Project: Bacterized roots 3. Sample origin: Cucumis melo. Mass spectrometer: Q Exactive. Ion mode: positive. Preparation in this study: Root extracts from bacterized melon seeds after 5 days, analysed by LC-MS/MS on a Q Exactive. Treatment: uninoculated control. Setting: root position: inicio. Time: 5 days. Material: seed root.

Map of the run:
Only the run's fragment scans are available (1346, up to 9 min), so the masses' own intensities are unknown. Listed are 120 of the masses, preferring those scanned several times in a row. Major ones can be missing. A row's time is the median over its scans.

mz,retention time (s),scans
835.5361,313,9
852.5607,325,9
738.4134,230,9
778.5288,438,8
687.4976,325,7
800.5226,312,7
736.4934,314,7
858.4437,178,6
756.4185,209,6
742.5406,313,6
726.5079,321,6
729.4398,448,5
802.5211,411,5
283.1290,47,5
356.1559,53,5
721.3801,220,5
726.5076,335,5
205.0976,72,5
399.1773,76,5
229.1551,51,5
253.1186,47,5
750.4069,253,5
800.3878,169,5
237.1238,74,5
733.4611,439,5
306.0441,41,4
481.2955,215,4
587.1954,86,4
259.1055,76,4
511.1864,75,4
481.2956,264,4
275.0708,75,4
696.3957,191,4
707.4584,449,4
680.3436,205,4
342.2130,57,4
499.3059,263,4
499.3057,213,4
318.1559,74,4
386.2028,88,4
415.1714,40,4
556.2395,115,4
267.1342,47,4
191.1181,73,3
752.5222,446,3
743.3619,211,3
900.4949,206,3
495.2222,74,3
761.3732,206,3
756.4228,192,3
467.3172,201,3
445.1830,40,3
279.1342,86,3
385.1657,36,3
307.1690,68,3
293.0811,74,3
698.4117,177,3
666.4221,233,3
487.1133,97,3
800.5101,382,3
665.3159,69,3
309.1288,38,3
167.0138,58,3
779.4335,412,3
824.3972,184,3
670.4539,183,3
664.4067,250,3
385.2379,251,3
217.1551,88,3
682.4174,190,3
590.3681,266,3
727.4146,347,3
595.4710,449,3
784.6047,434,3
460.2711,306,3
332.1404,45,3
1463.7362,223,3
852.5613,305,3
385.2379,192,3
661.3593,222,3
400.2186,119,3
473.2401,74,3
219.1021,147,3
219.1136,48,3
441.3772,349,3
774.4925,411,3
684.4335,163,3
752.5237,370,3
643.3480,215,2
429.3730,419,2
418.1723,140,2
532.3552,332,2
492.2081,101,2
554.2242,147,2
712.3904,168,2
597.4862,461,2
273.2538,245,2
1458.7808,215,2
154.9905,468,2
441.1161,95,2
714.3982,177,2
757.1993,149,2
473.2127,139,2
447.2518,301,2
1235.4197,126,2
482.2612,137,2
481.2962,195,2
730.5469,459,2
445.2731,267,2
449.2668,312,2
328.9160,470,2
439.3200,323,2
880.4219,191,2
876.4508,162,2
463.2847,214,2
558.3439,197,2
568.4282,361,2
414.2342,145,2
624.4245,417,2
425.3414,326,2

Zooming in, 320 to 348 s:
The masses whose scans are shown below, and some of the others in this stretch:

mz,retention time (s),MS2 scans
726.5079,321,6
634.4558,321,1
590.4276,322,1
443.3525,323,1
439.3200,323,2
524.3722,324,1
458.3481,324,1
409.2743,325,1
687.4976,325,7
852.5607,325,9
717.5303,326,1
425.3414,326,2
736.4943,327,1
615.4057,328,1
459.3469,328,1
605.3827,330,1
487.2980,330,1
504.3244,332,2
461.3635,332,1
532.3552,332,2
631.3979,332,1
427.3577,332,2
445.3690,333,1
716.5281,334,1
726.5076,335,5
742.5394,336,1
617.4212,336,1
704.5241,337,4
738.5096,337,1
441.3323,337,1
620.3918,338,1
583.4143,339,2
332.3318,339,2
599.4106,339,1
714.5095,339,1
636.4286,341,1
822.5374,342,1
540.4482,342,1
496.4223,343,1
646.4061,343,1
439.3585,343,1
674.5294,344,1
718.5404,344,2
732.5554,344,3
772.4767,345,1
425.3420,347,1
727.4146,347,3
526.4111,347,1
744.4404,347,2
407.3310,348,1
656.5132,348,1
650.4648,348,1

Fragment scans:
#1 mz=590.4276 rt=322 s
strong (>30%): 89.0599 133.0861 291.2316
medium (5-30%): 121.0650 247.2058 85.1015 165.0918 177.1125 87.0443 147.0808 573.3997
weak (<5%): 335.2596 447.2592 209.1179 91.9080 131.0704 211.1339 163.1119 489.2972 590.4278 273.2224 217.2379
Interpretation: [M+NH4]+ of C31H56O9; a weak lead is CCCCCCCCCc1ccc(OCCOCCOCCOCCOCCOCCOCCOCCO)cc1 or something close to it. Likely class: Phenol ethers.
Peaks:
  m/z 590.4278 C31H60NO9+ precursor
  m/z 573.3997 C31H57O9+ (NH3 lost)
  m/z 447.2592 C22H39O9+
  m/z 291.2316 C19H31O2+
  m/z 247.2058 C17H27O+
  m/z 209.1179 C12H17O3+
  m/z 165.0918 C10H13O2+
  m/z 147.0808 C10H11O+
  m/z 131.0704 C6H11O3+
  m/z 121.0650 C8H9O+
  m/z 87.0443 C4H7O2+
  m/z 85.1015 C6H13+
Chance of each structure for C31H56O9 [M+NH4]+:
  CCCCCCCCCc1ccc(OCCOCCOCCOCCOCCOCCOCCOCCO)cc1: 0.30
  CCCCCCC(C)(C)c1ccc(OCCOCCOCCOCCOCCOCCOCCOCCO)cc1: 0.20
  not listed: 0.50

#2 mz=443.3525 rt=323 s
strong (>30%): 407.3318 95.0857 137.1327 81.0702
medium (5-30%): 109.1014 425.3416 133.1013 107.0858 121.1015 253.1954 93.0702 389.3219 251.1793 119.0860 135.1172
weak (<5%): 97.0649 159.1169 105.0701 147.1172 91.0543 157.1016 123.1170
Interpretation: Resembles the [M+H-H2O]+ spectrum of Deoxycholic acid (CC(CCC(=O)O)C1CCC2C3CCC4CC(O)CCC4(C)C3CC(O)C12C, m/z 375.2894); the precursor differs by +C5H8. That gives C29H47O3+. Treat the relationship as a lead only.
Peaks:
  m/z 425.3416 C29H45O2+ (H2O lost)
  m/z 407.3318 C29H43O+ (2 H2O lost)
  m/z 389.3219 C29H41+ (3 H2O lost)
  m/z 253.1954 C19H25+
  m/z 159.1169 C12H15+
  m/z 157.1016 C12H13+
  m/z 147.1172 C11H15+
  m/z 137.1327 C10H17+
  m/z 135.1172 C10H15+
  m/z 133.1013 C10H13+
  m/z 123.1170 C9H15+
  m/z 119.0860 C9H11+
  m/z 109.1014 C8H13+
  m/z 107.0858 C8H11+
  m/z 105.0701 C8H9+
  m/z 95.0857 C7H11+
  m/z 93.0702 C7H9+
  m/z 91.0543 C7H7+
  m/z 81.0702 C6H9+

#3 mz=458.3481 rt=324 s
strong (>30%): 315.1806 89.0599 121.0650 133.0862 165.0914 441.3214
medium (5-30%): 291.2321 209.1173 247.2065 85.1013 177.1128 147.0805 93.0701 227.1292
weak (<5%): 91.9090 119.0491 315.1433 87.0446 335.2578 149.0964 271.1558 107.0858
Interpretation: Likely formula C25H44O6 ([M+NH4]+, ion C25H48NO6+). Likely class: Benzene and substituted derivatives.
Peaks:
  m/z 441.3214 C25H45O6+ (NH3 lost)
  m/z 315.1806 C16H27O6+
  m/z 247.2065 C17H27O+
  m/z 209.1173 C12H17O3+
  m/z 165.0914 C10H13O2+
  m/z 147.0805 C10H11O+
  m/z 121.0650 C8H9O+
  m/z 93.0701 C7H9+
  m/z 85.1013 C6H13+
Chance of each structure for C25H44O6 [M+NH4]+:
  CCCCCCC(C)(C)c1ccc(OCCOCCOCCOCCOCCO)cc1: 0.28
  CCCCCCCCCc1ccc(OCCOCCOCCOCCOCCO)cc1: 0.14
  not listed: 0.58

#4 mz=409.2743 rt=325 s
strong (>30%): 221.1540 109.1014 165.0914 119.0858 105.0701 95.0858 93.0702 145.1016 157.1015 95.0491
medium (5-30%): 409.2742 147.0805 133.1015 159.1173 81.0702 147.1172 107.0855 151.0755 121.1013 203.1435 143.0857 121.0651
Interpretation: Composition C27H37O3+; not identified further. Likely class: Prenol lipids.
Peaks:
  m/z 409.2742 C27H37O3+ precursor
  m/z 221.1540 C14H21O2+
  m/z 203.1435 C14H19O+
  m/z 165.0914 C10H13O2+
  m/z 159.1173 C12H15+
  m/z 157.1015 C12H13+
  m/z 151.0755 C9H11O2+
  m/z 147.1172 C11H15+
  m/z 147.0805 C10H11O+
  m/z 145.1016 C11H13+
  m/z 143.0857 C11H11+
  m/z 133.1015 C10H13+
  m/z 121.0651 C8H9O+
  m/z 119.0858 C9H11+
  m/z 109.1014 C8H13+
  m/z 107.0855 C8H11+
  m/z 105.0701 C8H9+
  m/z 95.0858 C7H11+
  m/z 95.0491 C6H7O+
  m/z 93.0702 C7H9+
  m/z 81.0702 C6H9+

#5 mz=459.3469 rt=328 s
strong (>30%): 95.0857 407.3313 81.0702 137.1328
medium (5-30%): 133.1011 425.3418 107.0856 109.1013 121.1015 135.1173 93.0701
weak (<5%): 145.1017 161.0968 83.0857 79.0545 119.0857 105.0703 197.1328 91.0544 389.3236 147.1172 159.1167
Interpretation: Composition C29H47O4+; not identified further. Likely class: Steroids and steroid derivatives.
Peaks:
  m/z 161.0968 C11H13O+
  m/z 145.1017 C11H13+
  m/z 137.1328 C10H17+
  m/z 135.1173 C10H15+
  m/z 133.1011 C10H13+
  m/z 109.1013 C8H13+
  m/z 107.0856 C8H11+
  m/z 95.0857 C7H11+
  m/z 93.0701 C7H9+
  m/z 83.0857 C6H11+
  m/z 81.0702 C6H9+

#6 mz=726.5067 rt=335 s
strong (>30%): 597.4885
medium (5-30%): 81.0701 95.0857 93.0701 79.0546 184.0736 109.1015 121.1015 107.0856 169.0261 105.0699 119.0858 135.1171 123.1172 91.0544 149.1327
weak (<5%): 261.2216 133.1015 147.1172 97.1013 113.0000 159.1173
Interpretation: Composition C40H73NO8P+; not identified further. Likely class: Glycerophospholipids.
Peaks:
  m/z 261.2216 C18H29O+
  m/z 184.0736 C5H15NO4P+
  m/z 169.0261 C4H10O5P+
  m/z 149.1327 C11H17+
  m/z 147.1172 C11H15+
  m/z 135.1171 C10H15+
  m/z 133.1015 C10H13+
  m/z 123.1172 C9H15+
  m/z 119.0858 C9H11+
  m/z 113.0000 CH6O4P+
  m/z 109.1015 C8H13+
  m/z 107.0856 C8H11+
  m/z 105.0699 C8H9+
  m/z 97.1013 C7H13+
  m/z 95.0857 C7H11+
  m/z 93.0701 C7H9+
  m/z 91.0544 C7H7+
  m/z 81.0701 C6H9+
  m/z 79.0546 C6H7+

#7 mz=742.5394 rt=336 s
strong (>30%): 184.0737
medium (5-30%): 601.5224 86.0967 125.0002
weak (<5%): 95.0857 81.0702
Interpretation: Composition C41H77NO8P+; not identified further. Likely class: Glycerophospholipids.
Peaks:
  m/z 601.5224 C39H69O4+
  m/z 184.0737 C5H15NO4P+
  m/z 125.0002 C2H6O4P+
  m/z 95.0857 C7H11+
  m/z 86.0967 C5H12N+
  m/z 81.0702 C6H9+

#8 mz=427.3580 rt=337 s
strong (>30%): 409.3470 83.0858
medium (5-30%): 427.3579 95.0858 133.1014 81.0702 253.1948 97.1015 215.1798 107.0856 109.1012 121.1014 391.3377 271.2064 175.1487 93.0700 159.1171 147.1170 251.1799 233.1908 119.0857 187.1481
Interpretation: Composition C29H47O2+; not identified further. Likely class: Steroids and steroid derivatives.
Peaks:
  m/z 427.3579 C29H47O2+ precursor
  m/z 409.3470 C29H45O+ (H2O lost)
  m/z 391.3377 C29H43+ (2 H2O lost)
  m/z 271.2064 C19H27O+
  m/z 253.1948 C19H25+
  m/z 233.1908 C16H25O+
  m/z 215.1798 C16H23+
  m/z 187.1481 C14H19+
  m/z 175.1487 C13H19+
  m/z 159.1171 C12H15+
  m/z 147.1170 C11H15+
  m/z 133.1014 C10H13+
  m/z 119.0857 C9H11+
  m/z 109.1012 C8H13+
  m/z 107.0856 C8H11+
  m/z 97.1015 C7H13+
  m/z 95.0858 C7H11+
  m/z 93.0700 C7H9+
  m/z 83.0858 C6H11+
  m/z 81.0702 C6H9+

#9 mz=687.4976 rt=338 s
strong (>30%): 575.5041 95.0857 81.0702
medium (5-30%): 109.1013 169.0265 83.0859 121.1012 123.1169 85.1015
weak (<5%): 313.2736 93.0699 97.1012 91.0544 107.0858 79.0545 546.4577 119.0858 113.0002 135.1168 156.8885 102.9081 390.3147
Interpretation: Likely formula C38H71O8P ([M+H]+, ion C38H72O8P+). Likely class: Glycerophospholipids.
Peaks:
  m/z 575.5041 C37H67O4+
  m/z 313.2736 C19H37O3+
  m/z 169.0265 C4H10O5P+
  m/z 123.1169 C9H15+
  m/z 109.1013 C8H13+
  m/z 97.1012 C7H13+
  m/z 95.0857 C7H11+
  m/z 93.0699 C7H9+
  m/z 85.1015 C6H13+
  m/z 83.0859 C6H11+
  m/z 81.0702 C6H9+

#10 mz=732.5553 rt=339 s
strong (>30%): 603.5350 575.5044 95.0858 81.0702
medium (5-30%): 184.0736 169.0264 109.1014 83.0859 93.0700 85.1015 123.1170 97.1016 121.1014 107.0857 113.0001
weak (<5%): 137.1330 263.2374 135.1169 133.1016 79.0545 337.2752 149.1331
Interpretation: Composition C40H79NO8P+; not identified further. Likely class: Glycerophospholipids.
Peaks:
  m/z 603.5350 C39H71O4+
  m/z 575.5044 C37H67O4+
  m/z 263.2374 C18H31O+
  m/z 184.0736 C5H15NO4P+
  m/z 169.0264 C4H10O5P+
  m/z 137.1330 C10H17+
  m/z 135.1169 C10H15+
  m/z 133.1016 C10H13+
  m/z 123.1170 C9H15+
  m/z 113.0001 CH6O4P+
  m/z 109.1014 C8H13+
  m/z 107.0857 C8H11+
  m/z 97.1016 C7H13+
  m/z 95.0858 C7H11+
  m/z 93.0700 C7H9+
  m/z 85.1015 C6H13+
  m/z 83.0859 C6H11+
  m/z 81.0702 C6H9+
  m/z 79.0545 C6H7+

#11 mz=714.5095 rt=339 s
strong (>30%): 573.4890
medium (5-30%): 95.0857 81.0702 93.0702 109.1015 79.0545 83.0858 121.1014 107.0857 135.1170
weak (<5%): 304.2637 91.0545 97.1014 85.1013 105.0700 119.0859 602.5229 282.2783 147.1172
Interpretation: phosphatidylethanolamine; PE 34:3; C39H72NO8P; [M+H]+.
Peaks:
  m/z 573.4890 C37H65O4+
  m/z 304.2637 C20H34NO+
  m/z 135.1170 C10H15+
  m/z 109.1015 C8H13+
  m/z 107.0857 C8H11+
  m/z 105.0700 C8H9+
  m/z 97.1014 C7H13+
  m/z 95.0857 C7H11+
  m/z 93.0702 C7H9+
  m/z 91.0545 C7H7+
  m/z 85.1013 C6H13+
  m/z 83.0858 C6H11+
  m/z 81.0702 C6H9+
  m/z 79.0545 C6H7+

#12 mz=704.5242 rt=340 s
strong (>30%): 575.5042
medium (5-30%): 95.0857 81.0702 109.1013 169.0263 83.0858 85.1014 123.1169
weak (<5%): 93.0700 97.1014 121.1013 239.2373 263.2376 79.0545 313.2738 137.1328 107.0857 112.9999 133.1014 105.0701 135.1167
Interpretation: Composition C38H75NO8P+; not identified further.
Peaks:
  m/z 575.5042 C37H67O4+
  m/z 169.0263 C4H10O5P+
  m/z 123.1169 C9H15+
  m/z 109.1013 C8H13+
  m/z 97.1014 C7H13+
  m/z 95.0857 C7H11+
  m/z 93.0700 C7H9+
  m/z 85.1014 C6H13+
  m/z 83.0858 C6H11+
  m/z 81.0702 C6H9+

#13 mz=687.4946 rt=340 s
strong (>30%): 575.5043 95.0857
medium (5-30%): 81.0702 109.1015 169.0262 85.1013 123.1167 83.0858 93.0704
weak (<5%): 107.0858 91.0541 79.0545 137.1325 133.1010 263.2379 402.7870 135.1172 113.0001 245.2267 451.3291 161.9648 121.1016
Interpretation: Likely formula C38H71O8P ([M+H]+, ion C38H72O8P+). Likely class: Glycerophospholipids.
Peaks:
  m/z 575.5043 C37H67O4+
  m/z 169.0262 C4H10O5P+
  m/z 123.1167 C9H15+
  m/z 109.1015 C8H13+
  m/z 95.0857 C7H11+
  m/z 93.0704 C7H9+
  m/z 85.1013 C6H13+
  m/z 83.0858 C6H11+
  m/z 81.0702 C6H9+

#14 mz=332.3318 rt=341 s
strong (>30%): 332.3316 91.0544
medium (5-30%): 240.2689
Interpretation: [M]+ of C23H42N; a weak lead is Benzyl-dimethyl-tetradecylammonium, CCCCCCCCCCCCCC[N+](C)(C)Cc1ccccc1 or something close to it. Likely class: Benzene and substituted derivatives.
Peaks:
  m/z 332.3316 C23H42N+ precursor
  m/z 240.2689 C16H34N+ (C7H8 lost)
  m/z 91.0544 C7H7+

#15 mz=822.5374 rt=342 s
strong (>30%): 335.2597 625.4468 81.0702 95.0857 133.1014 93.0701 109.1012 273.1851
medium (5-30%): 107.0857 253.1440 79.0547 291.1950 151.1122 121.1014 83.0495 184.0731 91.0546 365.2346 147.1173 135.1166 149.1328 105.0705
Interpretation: Likely formula C45H72O12 ([M+NH4]+, ion C45H76NO12+).
Peaks:
  m/z 625.4468 C39H61O6+
  m/z 365.2346 C24H31NO2+•
  m/z 335.2597 C21H35O3+
  m/z 291.1950 C18H27O3+
  m/z 273.1851 C18H25O2+
  m/z 253.1440 C14H21O4+
  m/z 151.1122 C10H15O+
  m/z 149.1328 C11H17+
  m/z 147.1173 C11H15+
  m/z 135.1166 C10H15+
  m/z 133.1014 C10H13+
  m/z 109.1012 C8H13+
  m/z 107.0857 C8H11+
  m/z 105.0705 C8H9+
  m/z 95.0857 C7H11+
  m/z 93.0701 C7H9+
  m/z 91.0546 C7H7+
  m/z 83.0495 C5H7O+
  m/z 81.0702 C6H9+
  m/z 79.0547 C6H7+

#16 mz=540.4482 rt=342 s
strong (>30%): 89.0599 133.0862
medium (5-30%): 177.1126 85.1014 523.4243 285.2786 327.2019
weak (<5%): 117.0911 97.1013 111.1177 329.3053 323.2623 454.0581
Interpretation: [M+NH4]+ of C28H58O8; a weak lead is CCCCCCCCCCCCCCOCCOCCOCCOCCOCCOCCOCCO or something close to it.
Peaks:
  m/z 327.2019 C14H31O8+
  m/z 285.2786 C18H37O2+
  m/z 117.0911 C6H13O2+
  m/z 85.1014 C6H13+

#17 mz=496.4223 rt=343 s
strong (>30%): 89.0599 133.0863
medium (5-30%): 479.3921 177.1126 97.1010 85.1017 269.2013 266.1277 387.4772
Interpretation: [M+NH4]+ of C26H54O7; a weak lead is 3,6,9,12,15,18-Hexaoxadotriacontan-1-ol, CCCCCCCCCCCCCCOCCOCCOCCOCCOCCOCCO or something close to it. Likely class: Organooxygen compounds.
Peaks:
  m/z 97.1010 C7H13+
  m/z 85.1017 C6H13+

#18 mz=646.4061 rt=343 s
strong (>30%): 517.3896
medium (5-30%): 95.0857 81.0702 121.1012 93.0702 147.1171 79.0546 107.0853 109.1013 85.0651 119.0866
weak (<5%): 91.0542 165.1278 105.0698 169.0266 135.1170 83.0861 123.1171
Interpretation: Small ions: 147.1171 C11H15+, 109.1013 C8H13+, 107.0853 C8H11+, 95.0857 C7H11+, 93.0702 C7H9+, 85.0651 C5H9O+, 81.0702 C6H9+, 79.0546 C6H7+. Formula candidates: C31H62NNaO9P+, score 0.22. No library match.

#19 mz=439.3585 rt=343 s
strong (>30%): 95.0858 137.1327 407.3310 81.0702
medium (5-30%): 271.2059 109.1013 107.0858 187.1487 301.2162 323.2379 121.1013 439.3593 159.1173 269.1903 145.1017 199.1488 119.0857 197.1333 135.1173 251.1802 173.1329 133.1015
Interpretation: Composition C30H47O2+; not identified further.
Peaks:
  m/z 439.3593 C30H47O2+ precursor
  m/z 407.3310 C29H43O+ (CH4O lost)
  m/z 323.2379 C23H31O+
  m/z 301.2162 C20H29O2+
  m/z 271.2059 C19H27O+
  m/z 269.1903 C19H25O+
  m/z 251.1802 C19H23+
  m/z 199.1488 C15H19+
  m/z 197.1333 C15H17+
  m/z 187.1487 C14H19+
  m/z 173.1329 C13H17+
  m/z 159.1173 C12H15+
  m/z 145.1017 C11H13+
  m/z 137.1327 C10H17+
  m/z 135.1173 C10H15+
  m/z 133.1015 C10H13+
  m/z 119.0857 C9H11+
  m/z 109.1013 C8H13+
  m/z 107.0858 C8H11+
  m/z 95.0858 C7H11+
  m/z 81.0702 C6H9+

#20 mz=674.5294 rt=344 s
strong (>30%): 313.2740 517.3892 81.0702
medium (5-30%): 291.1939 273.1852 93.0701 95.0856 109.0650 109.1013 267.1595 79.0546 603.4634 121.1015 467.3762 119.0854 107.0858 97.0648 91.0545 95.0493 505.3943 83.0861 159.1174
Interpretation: Small ions: 159.1174 C12H15+, 119.0854 C9H11+, 109.1013 C8H13+, 109.0650 C7H9O+, 107.0858 C8H11+, 97.0648 C6H9O+, 95.0856 C7H11+, 95.0493 C6H7O+, 93.0701 C7H9+, 91.0545 C7H7+, 83.0861 C6H11+, 81.0702 C6H9+, 79.0546 C6H7+. No confident formula. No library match.

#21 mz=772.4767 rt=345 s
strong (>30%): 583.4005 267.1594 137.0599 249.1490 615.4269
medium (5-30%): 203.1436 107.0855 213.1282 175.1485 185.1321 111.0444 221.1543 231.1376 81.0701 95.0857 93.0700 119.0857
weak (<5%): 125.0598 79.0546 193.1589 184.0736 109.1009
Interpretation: Small ions: 119.0857 C9H11+, 111.0444 C6H7O2+, 107.0855 C8H11+, 95.0857 C7H11+, 93.0700 C7H9+, 81.0701 C6H9+. No confident formula. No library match.

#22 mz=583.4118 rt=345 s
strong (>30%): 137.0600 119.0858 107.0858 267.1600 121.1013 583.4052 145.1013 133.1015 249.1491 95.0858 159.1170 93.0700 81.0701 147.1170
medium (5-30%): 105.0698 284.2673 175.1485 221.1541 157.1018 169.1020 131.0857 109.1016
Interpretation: Small ions: 169.1020 C13H13+, 159.1170 C12H15+, 157.1018 C12H13+, 147.1170 C11H15+, 145.1013 C11H13+, 133.1015 C10H13+, 131.0857 C10H11+, 119.0858 C9H11+, 109.1016 C8H13+, 107.0858 C8H11+, 105.0698 C8H9+, 95.0858 C7H11+, 93.0700 C7H9+, 81.0701 C6H9+. No confident formula. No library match.

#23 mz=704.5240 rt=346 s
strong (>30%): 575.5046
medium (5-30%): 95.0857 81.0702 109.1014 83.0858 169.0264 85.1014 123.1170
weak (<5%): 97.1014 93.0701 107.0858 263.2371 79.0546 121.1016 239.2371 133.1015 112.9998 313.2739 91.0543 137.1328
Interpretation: Composition C38H75NO8P+; not identified further. Likely class: Glycerophospholipids.
Peaks:
  m/z 575.5046 C37H67O4+
  m/z 169.0264 C4H10O5P+
  m/z 123.1170 C9H15+
  m/z 109.1014 C8H13+
  m/z 97.1014 C7H13+
  m/z 95.0857 C7H11+
  m/z 85.1014 C6H13+
  m/z 83.0858 C6H11+
  m/z 81.0702 C6H9+

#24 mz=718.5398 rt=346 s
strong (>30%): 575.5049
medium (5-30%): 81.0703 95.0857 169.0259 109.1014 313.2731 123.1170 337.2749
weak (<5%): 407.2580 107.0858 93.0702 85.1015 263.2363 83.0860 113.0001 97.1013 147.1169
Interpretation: [M+NH4]+ of C39H73O8P; a weak lead is 1-palmitoyl-2-linoleoyl-glycero-3-phosphoethanol, CCCCCC=CCC=CCCCCCCCC(=O)OC(COC(=O)CCCCCCCCCCCCCCC)COP(=O)(O)OCC or something close to it. Likely class: Glycerophospholipids.
Peaks:
  m/z 575.5049 C37H67O4+
  m/z 337.2749 C21H37O3+
  m/z 313.2731 C19H37O3+
  m/z 169.0259 C4H10O5P+
  m/z 123.1170 C9H15+
  m/z 109.1014 C8H13+
  m/z 95.0857 C7H11+
  m/z 81.0703 C6H9+

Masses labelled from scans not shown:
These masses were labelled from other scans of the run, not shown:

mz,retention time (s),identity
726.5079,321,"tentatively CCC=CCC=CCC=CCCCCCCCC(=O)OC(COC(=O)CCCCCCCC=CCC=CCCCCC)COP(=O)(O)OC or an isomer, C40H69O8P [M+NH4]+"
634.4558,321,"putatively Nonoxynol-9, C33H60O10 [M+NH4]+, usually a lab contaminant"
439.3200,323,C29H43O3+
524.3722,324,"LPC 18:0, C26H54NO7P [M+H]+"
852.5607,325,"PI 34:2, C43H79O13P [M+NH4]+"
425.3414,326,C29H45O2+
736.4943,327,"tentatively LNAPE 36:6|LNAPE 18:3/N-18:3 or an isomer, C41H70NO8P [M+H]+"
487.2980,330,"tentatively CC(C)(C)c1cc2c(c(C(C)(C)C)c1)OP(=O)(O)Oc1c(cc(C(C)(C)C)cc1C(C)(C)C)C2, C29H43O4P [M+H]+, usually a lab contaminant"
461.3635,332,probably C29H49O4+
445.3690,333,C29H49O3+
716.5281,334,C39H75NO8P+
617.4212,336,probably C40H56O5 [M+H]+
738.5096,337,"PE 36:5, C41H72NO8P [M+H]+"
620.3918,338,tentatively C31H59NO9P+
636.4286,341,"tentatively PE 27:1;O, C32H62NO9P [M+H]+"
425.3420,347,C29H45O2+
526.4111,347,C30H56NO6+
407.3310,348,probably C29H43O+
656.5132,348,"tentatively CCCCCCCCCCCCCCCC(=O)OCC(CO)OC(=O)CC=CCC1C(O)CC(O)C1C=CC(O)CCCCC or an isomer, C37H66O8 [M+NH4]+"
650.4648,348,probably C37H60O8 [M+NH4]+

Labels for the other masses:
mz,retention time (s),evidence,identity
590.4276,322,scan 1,"tentatively CCCCCCCCCc1ccc(OCCOCCOCCOCCOCCOCCOCCOCCO)cc1 or an isomer, C31H56O9 [M+NH4]+, usually a lab contaminant"
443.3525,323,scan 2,C29H47O3+
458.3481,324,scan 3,probably C25H44O6 [M+NH4]+
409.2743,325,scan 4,C27H37O3+
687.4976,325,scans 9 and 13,probably C38H71O8P [M+H]+
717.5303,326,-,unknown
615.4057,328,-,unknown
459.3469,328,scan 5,C29H47O4+
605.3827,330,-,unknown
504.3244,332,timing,"probably [M+NH4]+ of the molecule that gives 487.2980 (C29H43O4P), usually a lab contaminant"
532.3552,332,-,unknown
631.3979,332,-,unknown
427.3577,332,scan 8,C29H47O2+
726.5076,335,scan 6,C40H73NO8P+
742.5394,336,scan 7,C41H77NO8P+
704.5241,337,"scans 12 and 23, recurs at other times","C38H75NO8P+ (perhaps background, or a peak's tail)"
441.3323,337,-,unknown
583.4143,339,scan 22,unknown
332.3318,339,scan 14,"tentatively Benzyl-dimethyl-tetradecylammonium or an isomer, C23H42N [M]+, usually a lab contaminant"
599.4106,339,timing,probably [M+H-H2O]+ of the molecule that gives 617.4212 (C40H56O5)
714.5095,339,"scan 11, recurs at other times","PE 34:3, C39H72NO8P [M+H]+ (perhaps background, or a peak's tail)"
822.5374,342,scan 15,probably C45H72O12 [M+NH4]+
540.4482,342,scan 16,"tentatively CCCCCCCCCCCCCCOCCOCCOCCOCCOCCOCCOCCO or an isomer, C28H58O8 [M+NH4]+, usually a lab contaminant"
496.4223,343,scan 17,"tentatively 3,6,9,12,15,18-Hexaoxadotriacontan-1-ol or an isomer, C26H54O7 [M+NH4]+, usually a lab contaminant"
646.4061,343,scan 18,unknown
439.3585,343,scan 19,C30H47O2+
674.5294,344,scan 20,unknown
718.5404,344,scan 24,"tentatively 1-palmitoyl-2-linoleoyl-glycero-3-phosphoethanol or an isomer, C39H73O8P [M+NH4]+"
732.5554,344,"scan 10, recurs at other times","C40H79NO8P+ (perhaps background, or a peak's tail)"
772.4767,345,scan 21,unknown
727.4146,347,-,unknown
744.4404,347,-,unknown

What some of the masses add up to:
- At 330 s, 2 masses probably come from one molecule, tentatively CC(C)(C)c1cc2c(c(C(C)(C)C)c1)OP(=O)(O)Oc1c(cc(C(C)(C)C)cc1C(C)(C)C)C2 (C29H43O4P), usually a lab contaminant: 487.2980 [M+H]+ and 504.3244 [M+NH4]+.
- At 336 s, 2 masses probably come from one molecule, C40H56O5: 617.4212 [M+H]+ and 599.4106 [M+H-H2O]+.